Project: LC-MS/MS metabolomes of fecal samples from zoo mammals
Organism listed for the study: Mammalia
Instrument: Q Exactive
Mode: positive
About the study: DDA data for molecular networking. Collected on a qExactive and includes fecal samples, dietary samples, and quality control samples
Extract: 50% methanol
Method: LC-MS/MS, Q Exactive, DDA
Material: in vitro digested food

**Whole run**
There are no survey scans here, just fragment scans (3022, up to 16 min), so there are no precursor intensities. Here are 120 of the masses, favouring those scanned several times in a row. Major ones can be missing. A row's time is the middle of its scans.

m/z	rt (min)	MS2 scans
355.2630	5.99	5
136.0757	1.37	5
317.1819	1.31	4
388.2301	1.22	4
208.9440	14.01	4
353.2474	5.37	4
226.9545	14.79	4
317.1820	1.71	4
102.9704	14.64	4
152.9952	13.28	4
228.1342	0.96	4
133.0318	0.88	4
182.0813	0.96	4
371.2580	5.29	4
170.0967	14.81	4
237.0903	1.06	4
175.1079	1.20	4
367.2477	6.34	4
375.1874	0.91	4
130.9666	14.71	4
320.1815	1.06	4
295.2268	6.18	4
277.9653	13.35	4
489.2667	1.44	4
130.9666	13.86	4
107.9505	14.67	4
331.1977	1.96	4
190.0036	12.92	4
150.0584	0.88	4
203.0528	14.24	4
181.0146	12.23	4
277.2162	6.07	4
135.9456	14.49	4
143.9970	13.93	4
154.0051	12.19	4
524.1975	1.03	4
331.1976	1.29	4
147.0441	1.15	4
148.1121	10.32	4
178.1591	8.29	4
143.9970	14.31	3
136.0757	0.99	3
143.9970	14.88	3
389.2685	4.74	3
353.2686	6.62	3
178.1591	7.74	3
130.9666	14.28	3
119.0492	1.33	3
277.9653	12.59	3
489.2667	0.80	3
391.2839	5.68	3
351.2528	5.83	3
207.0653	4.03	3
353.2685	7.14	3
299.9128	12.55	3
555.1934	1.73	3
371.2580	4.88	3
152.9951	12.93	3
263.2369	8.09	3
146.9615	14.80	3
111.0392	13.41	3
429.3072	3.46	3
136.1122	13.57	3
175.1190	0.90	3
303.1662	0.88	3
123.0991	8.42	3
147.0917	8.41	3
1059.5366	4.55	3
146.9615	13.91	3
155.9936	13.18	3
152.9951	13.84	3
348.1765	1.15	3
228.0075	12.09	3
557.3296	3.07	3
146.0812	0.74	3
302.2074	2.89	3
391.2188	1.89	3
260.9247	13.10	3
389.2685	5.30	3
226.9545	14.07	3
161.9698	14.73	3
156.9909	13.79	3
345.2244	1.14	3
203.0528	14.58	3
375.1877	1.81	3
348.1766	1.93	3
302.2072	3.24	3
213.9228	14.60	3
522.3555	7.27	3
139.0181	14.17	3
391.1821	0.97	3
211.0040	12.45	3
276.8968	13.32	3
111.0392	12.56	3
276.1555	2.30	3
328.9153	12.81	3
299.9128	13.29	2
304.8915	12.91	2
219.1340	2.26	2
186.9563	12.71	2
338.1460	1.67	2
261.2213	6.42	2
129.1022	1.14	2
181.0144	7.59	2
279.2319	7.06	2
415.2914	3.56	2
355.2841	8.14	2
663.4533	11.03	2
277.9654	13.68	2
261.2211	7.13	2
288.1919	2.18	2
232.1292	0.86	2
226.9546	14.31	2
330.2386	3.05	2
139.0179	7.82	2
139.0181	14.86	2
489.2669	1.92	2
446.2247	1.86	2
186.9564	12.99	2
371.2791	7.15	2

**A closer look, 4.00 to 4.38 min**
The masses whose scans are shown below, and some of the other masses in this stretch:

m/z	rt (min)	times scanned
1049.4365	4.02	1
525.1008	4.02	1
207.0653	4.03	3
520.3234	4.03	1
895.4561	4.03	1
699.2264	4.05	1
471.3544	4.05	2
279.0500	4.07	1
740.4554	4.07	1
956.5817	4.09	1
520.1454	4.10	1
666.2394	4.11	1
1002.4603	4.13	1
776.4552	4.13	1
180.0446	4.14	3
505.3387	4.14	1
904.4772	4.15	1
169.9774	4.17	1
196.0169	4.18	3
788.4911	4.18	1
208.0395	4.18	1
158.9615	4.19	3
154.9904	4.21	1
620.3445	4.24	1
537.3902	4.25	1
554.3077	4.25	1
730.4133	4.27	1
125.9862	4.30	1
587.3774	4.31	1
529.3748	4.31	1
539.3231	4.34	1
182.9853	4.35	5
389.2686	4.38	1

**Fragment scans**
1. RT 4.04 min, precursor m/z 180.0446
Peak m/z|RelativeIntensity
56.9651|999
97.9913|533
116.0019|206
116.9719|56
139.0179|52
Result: Reads as calcium adduct ion (CaC6H10N3O+).

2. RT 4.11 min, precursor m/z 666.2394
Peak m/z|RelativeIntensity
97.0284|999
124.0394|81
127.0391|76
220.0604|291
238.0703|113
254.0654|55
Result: Ion formula probably C31H40NO15+.
Peaks:
  m/z 97.0284 C5H5O2+
  m/z 127.0391 C6H7O3+
  m/z 220.0604 C11H10NO4+
  m/z 238.0703 C11H12NO5+
  m/z 254.0654 C11H12NO6+

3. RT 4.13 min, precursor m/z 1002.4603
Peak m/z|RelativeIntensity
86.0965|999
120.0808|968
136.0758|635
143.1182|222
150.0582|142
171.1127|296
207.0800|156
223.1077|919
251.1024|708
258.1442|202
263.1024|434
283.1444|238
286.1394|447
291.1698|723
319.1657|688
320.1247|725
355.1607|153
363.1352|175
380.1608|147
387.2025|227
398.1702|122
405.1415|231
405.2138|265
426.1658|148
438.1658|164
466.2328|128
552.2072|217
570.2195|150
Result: Ion formula probably C46H68N9O14S+.
Peaks:
  m/z 86.0965 C5H12N+
  m/z 120.0808 C8H10N+
  m/z 136.0758 C8H10NO+
  m/z 143.1182 C7H15N2O+
  m/z 150.0582 C5H12NO2S+
  m/z 171.1127 C8H15N2O2+
  m/z 258.1442 C11H20N3O4+
  m/z 291.1698 C16H23N2O3+

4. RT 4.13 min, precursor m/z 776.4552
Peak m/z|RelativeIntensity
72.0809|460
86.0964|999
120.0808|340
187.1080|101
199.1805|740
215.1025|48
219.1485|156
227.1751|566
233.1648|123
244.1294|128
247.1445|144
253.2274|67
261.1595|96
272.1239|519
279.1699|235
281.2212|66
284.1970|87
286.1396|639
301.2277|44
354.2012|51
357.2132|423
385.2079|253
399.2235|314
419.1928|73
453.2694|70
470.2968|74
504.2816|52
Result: Ion C38H62N7O10+, likely [M+H]+ of C38H61N7O10; structure open.
Peaks:
  m/z 72.0809 C4H10N+
  m/z 86.0964 C5H12N+
  m/z 120.0808 C8H10N+
  m/z 187.1080 C8H15N2O3+
  m/z 199.1805 C11H23N2O+
  m/z 215.1025 C9H15N2O4+
  m/z 219.1485 C13H19N2O+
  m/z 227.1751 C12H23N2O2+
  m/z 233.1648 C14H21N2O+
  m/z 244.1294 C10H18N3O4+
  m/z 247.1445 C14H19N2O2+
  m/z 253.2274 C15H29N2O+
  m/z 261.1595 C15H21N2O2+
  m/z 272.1239 C11H18N3O5+
  m/z 279.1699 C15H23N2O3+
  m/z 284.1970 C14H26N3O3+
  m/z 286.1396 C12H20N3O5+
  m/z 301.2277 C19H29N2O+
  m/z 357.2132 C16H29N4O5+
  m/z 419.1928 C20H27N4O6+

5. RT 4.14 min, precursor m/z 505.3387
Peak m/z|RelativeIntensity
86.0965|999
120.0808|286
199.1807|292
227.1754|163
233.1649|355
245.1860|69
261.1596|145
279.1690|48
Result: Tentatively CC(C)CC(N)C(=O)NC(CC(C)C)C(=O)NC(CC(C)C)C(=O)NC(Cc1ccccc1)C(=O)O or a related isomer (C27H44N4O5, [M+H]+).
Peaks:
  m/z 86.0965 C5H12N+
  m/z 120.0808 C8H10N+
  m/z 199.1807 C11H23N2O+
  m/z 227.1754 C12H23N2O2+
  m/z 233.1649 C14H21N2O+
  m/z 245.1860 C12H25N2O3+
  m/z 261.1596 C15H21N2O2+
Candidates for C27H44N4O5 [M+H]+, with the chance of each:
  CC(C)CC(N)C(=O)NC(CC(C)C)C(=O)NC(CC(C)C)C(=O)NC(Cc1ccccc1)C(=O)O: 16%
  CCC(C)C(N)C(=O)NC(C(=O)NC(C(=O)NC(Cc1ccccc1)C(=O)O)C(C)CC)C(C)CC: 6%
  other: 78%

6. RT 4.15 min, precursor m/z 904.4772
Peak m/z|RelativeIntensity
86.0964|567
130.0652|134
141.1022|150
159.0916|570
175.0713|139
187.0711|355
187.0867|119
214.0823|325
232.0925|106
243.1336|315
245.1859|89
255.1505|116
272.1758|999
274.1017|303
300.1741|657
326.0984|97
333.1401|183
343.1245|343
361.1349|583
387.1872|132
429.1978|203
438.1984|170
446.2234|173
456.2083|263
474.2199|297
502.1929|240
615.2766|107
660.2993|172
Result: Low-mass fragments fit 159.0916 C10H11N2+, 141.1022 C7H13N2O+, 130.0652 C9H8N+, 86.0964 C5H12N+. No formula scored well. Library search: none.

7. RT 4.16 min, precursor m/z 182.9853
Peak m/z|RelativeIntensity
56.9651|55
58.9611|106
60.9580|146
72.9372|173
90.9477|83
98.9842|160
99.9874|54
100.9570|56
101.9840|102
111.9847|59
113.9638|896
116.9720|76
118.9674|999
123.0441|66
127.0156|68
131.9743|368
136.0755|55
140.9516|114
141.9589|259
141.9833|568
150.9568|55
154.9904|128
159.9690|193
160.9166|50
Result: Likely inorganic or metal-containing ion.

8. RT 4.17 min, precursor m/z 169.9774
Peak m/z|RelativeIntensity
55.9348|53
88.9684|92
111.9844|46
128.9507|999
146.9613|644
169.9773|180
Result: Likely inorganic or metal-containing ion.

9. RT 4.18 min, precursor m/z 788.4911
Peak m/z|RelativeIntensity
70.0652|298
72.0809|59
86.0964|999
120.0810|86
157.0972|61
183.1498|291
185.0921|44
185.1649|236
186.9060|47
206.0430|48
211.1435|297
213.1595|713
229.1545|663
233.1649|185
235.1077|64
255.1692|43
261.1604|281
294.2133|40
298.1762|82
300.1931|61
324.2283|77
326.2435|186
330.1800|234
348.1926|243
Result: The ion is C40H66N7O9+. Class: Polypeptides.
Peaks:
  m/z 70.0652 C4H8N+
  m/z 72.0809 C4H10N+
  m/z 86.0964 C5H12N+
  m/z 120.0810 C8H10N+
  m/z 157.0972 C7H13N2O2+
  m/z 183.1498 C10H19N2O+
  m/z 185.0921 C8H13N2O3+
  m/z 185.1649 C10H21N2O+
  m/z 211.1435 C11H19N2O2+
  m/z 213.1595 C11H21N2O2+
  m/z 229.1545 C11H21N2O3+
  m/z 233.1649 C14H21N2O+
  m/z 235.1077 C12H15N2O3+
  m/z 261.1604 C15H21N2O2+
  m/z 294.2133 C11H28N5O4+
  m/z 298.1762 C14H24N3O4+
  m/z 300.1931 C15H22N7+
  m/z 324.2283 C17H30N3O3+
  m/z 326.2435 C17H32N3O3+
  m/z 330.1800 C16H22N6O2+•

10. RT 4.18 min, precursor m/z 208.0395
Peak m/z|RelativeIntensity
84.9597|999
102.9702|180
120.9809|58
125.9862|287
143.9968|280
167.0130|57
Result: Reads as calcium adduct ion (CaC7H10N3O2+).

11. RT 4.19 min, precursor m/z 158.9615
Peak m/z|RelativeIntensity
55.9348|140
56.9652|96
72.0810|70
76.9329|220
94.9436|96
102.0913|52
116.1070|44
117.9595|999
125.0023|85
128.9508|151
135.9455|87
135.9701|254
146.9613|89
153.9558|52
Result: Likely salt cluster ion.

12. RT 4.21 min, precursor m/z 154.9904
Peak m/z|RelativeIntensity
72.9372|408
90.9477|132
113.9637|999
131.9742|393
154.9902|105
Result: Likely inorganic or metal-containing ion.

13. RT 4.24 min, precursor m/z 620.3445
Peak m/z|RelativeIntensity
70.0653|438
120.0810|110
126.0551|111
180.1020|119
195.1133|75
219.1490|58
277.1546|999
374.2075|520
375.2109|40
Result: Ion C34H46N5O6+, likely [M+H]+ of C34H45N5O6; structure open.
Peaks:
  m/z 70.0653 C4H8N+
  m/z 120.0810 C8H10N+
  m/z 126.0551 C6H8NO2+
  m/z 180.1020 C10H14NO2+
  m/z 195.1133 C10H15N2O2+
  m/z 219.1490 C13H19N2O+
  m/z 277.1546 C15H21N2O3+
  m/z 374.2075 C20H28N3O4+

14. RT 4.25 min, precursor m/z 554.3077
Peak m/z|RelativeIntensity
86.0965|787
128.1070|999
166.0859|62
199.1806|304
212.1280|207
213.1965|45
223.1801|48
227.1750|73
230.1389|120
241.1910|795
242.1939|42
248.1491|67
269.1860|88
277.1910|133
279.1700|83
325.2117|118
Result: Low-mass fragments fit 128.1070 C7H14NO+, 86.0965 C5H12N+. Ranked ion formulas (unconfirmed): C27H44N3O9+, score 0.16. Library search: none.

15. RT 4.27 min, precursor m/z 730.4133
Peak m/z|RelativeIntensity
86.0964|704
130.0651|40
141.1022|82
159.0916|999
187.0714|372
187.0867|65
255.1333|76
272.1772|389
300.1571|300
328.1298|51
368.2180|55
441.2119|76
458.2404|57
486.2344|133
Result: Ion C36H56N7O9+, likely [M+H]+ of C36H55N7O9; structure open.
Peaks:
  m/z 86.0964 C5H12N+
  m/z 130.0651 C9H8N+
  m/z 141.1022 C7H13N2O+
  m/z 159.0916 C10H11N2+
  m/z 187.0714 C7H11N2O4+
  m/z 187.0867 C11H11N2O+
  m/z 255.1333 C12H19N2O4+
  m/z 272.1772 C18H24O2+•
  m/z 300.1571 C14H18N7O+
  m/z 368.2180 C18H30N3O5+
  m/z 458.2404 C23H32N5O5+
  m/z 486.2344 C24H32N5O6+

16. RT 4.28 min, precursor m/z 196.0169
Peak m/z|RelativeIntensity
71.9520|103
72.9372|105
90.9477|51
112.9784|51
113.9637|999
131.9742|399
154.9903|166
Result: Likely inorganic or metal-containing ion.

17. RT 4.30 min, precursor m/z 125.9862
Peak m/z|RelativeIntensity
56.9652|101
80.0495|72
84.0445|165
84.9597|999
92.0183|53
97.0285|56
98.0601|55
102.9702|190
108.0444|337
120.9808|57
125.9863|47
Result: Reads as calcium adduct ion (CaC3H4NO2+).

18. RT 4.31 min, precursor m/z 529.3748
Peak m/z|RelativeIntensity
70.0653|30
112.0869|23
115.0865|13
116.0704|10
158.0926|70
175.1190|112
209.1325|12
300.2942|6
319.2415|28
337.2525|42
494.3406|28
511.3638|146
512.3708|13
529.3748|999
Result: Arg-CA, CC(CCC(=O)NC(CCCNC(=N)N)C(=O)O)C1CCC2C3C(O)CC4CC(O)CCC4(C)C3CC(O)C12C or a close isomer (C30H52N4O6, [M+H-2H2O]+).
Peaks:
  m/z 70.0653 C4H8N+
  m/z 112.0869 C5H10N3+
  m/z 115.0865 C5H11N2O+
  m/z 116.0704 C5H10NO2+
  m/z 158.0926 C6H12N3O2+
  m/z 175.1190 C6H15N4O2+
  m/z 209.1325 C16H17+
  m/z 319.2415 C24H31+
  m/z 337.2525 C24H33O+ loss of C6H16N4O3
  m/z 511.3638 C30H47N4O3+ loss of H2O
  m/z 529.3748 C30H49N4O4+ precursor
Candidates for C30H52N4O6 [M+H-2H2O]+, with the chance of each:
  Arg-CA, CC(CCC(=O)NC(CCCNC(=N)N)C(=O)O)C1CCC2C3C(O)CC4CC(O)CCC4(C)C3CC(O)C12C: 48%
  other: 52%

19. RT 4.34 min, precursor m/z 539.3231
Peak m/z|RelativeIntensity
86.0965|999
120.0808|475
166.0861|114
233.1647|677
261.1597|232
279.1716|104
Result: The ion is C30H43N4O5+. Class: Polypeptides.
Peaks:
  m/z 86.0965 C5H12N+
  m/z 120.0808 C8H10N+
  m/z 166.0861 C9H12NO2+
  m/z 233.1647 C14H21N2O+
  m/z 261.1597 C15H21N2O2+

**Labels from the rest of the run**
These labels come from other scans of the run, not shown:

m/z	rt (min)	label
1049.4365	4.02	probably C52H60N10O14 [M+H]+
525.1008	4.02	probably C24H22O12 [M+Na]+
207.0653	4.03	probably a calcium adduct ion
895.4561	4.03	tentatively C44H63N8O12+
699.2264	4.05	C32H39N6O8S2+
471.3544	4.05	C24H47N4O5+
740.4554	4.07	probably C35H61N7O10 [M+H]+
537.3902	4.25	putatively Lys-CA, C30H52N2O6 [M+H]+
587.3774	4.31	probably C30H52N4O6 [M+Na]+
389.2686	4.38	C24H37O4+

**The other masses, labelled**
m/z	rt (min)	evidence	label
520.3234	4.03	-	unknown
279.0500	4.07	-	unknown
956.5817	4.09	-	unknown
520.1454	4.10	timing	probably [M+NH4]+ of the molecule that gives 525.1008 (C24H22O12)
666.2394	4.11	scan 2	tentatively C31H40NO15+
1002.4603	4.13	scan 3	tentatively C46H68N9O14S+
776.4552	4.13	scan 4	probably C38H61N7O10 [M+H]+
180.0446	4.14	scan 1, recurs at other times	probably a calcium adduct ion (perhaps background, or a peak's tail)
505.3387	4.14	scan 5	tentatively CC(C)CC(N)C(=O)NC(CC(C)C)C(=O)NC(CC(C)C)C(=O)NC(Cc1ccccc1)C(=O)O or an isomer, C27H44N4O5 [M+H]+
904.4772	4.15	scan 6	unknown
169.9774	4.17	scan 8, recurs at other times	probably an inorganic or metal-containing ion (perhaps background, or a peak's tail)
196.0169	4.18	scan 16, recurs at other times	probably an inorganic or metal-containing ion (perhaps background, or a peak's tail)
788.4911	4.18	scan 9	C40H66N7O9+
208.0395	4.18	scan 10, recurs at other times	probably a calcium adduct ion (perhaps background, or a peak's tail)
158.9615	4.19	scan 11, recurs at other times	probably a salt cluster ion (perhaps background, or a peak's tail)
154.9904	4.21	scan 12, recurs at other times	probably an inorganic or metal-containing ion (perhaps background, or a peak's tail)
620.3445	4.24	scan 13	probably C34H45N5O6 [M+H]+
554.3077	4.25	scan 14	unknown
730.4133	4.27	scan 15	probably C36H55N7O9 [M+H]+
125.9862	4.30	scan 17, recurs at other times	probably a calcium adduct ion (perhaps background, or a peak's tail)
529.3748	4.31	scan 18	Arg-CA or an isomer, C30H52N4O6 [M+H-2H2O]+
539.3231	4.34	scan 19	C30H43N4O5+
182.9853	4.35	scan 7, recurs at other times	probably an inorganic or metal-containing ion (perhaps background, or a peak's tail)

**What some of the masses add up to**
- At 4.02 min, 2 masses probably come from one molecule, C24H22O12: 525.1008 [M+Na]+ and 520.1454 [M+NH4]+.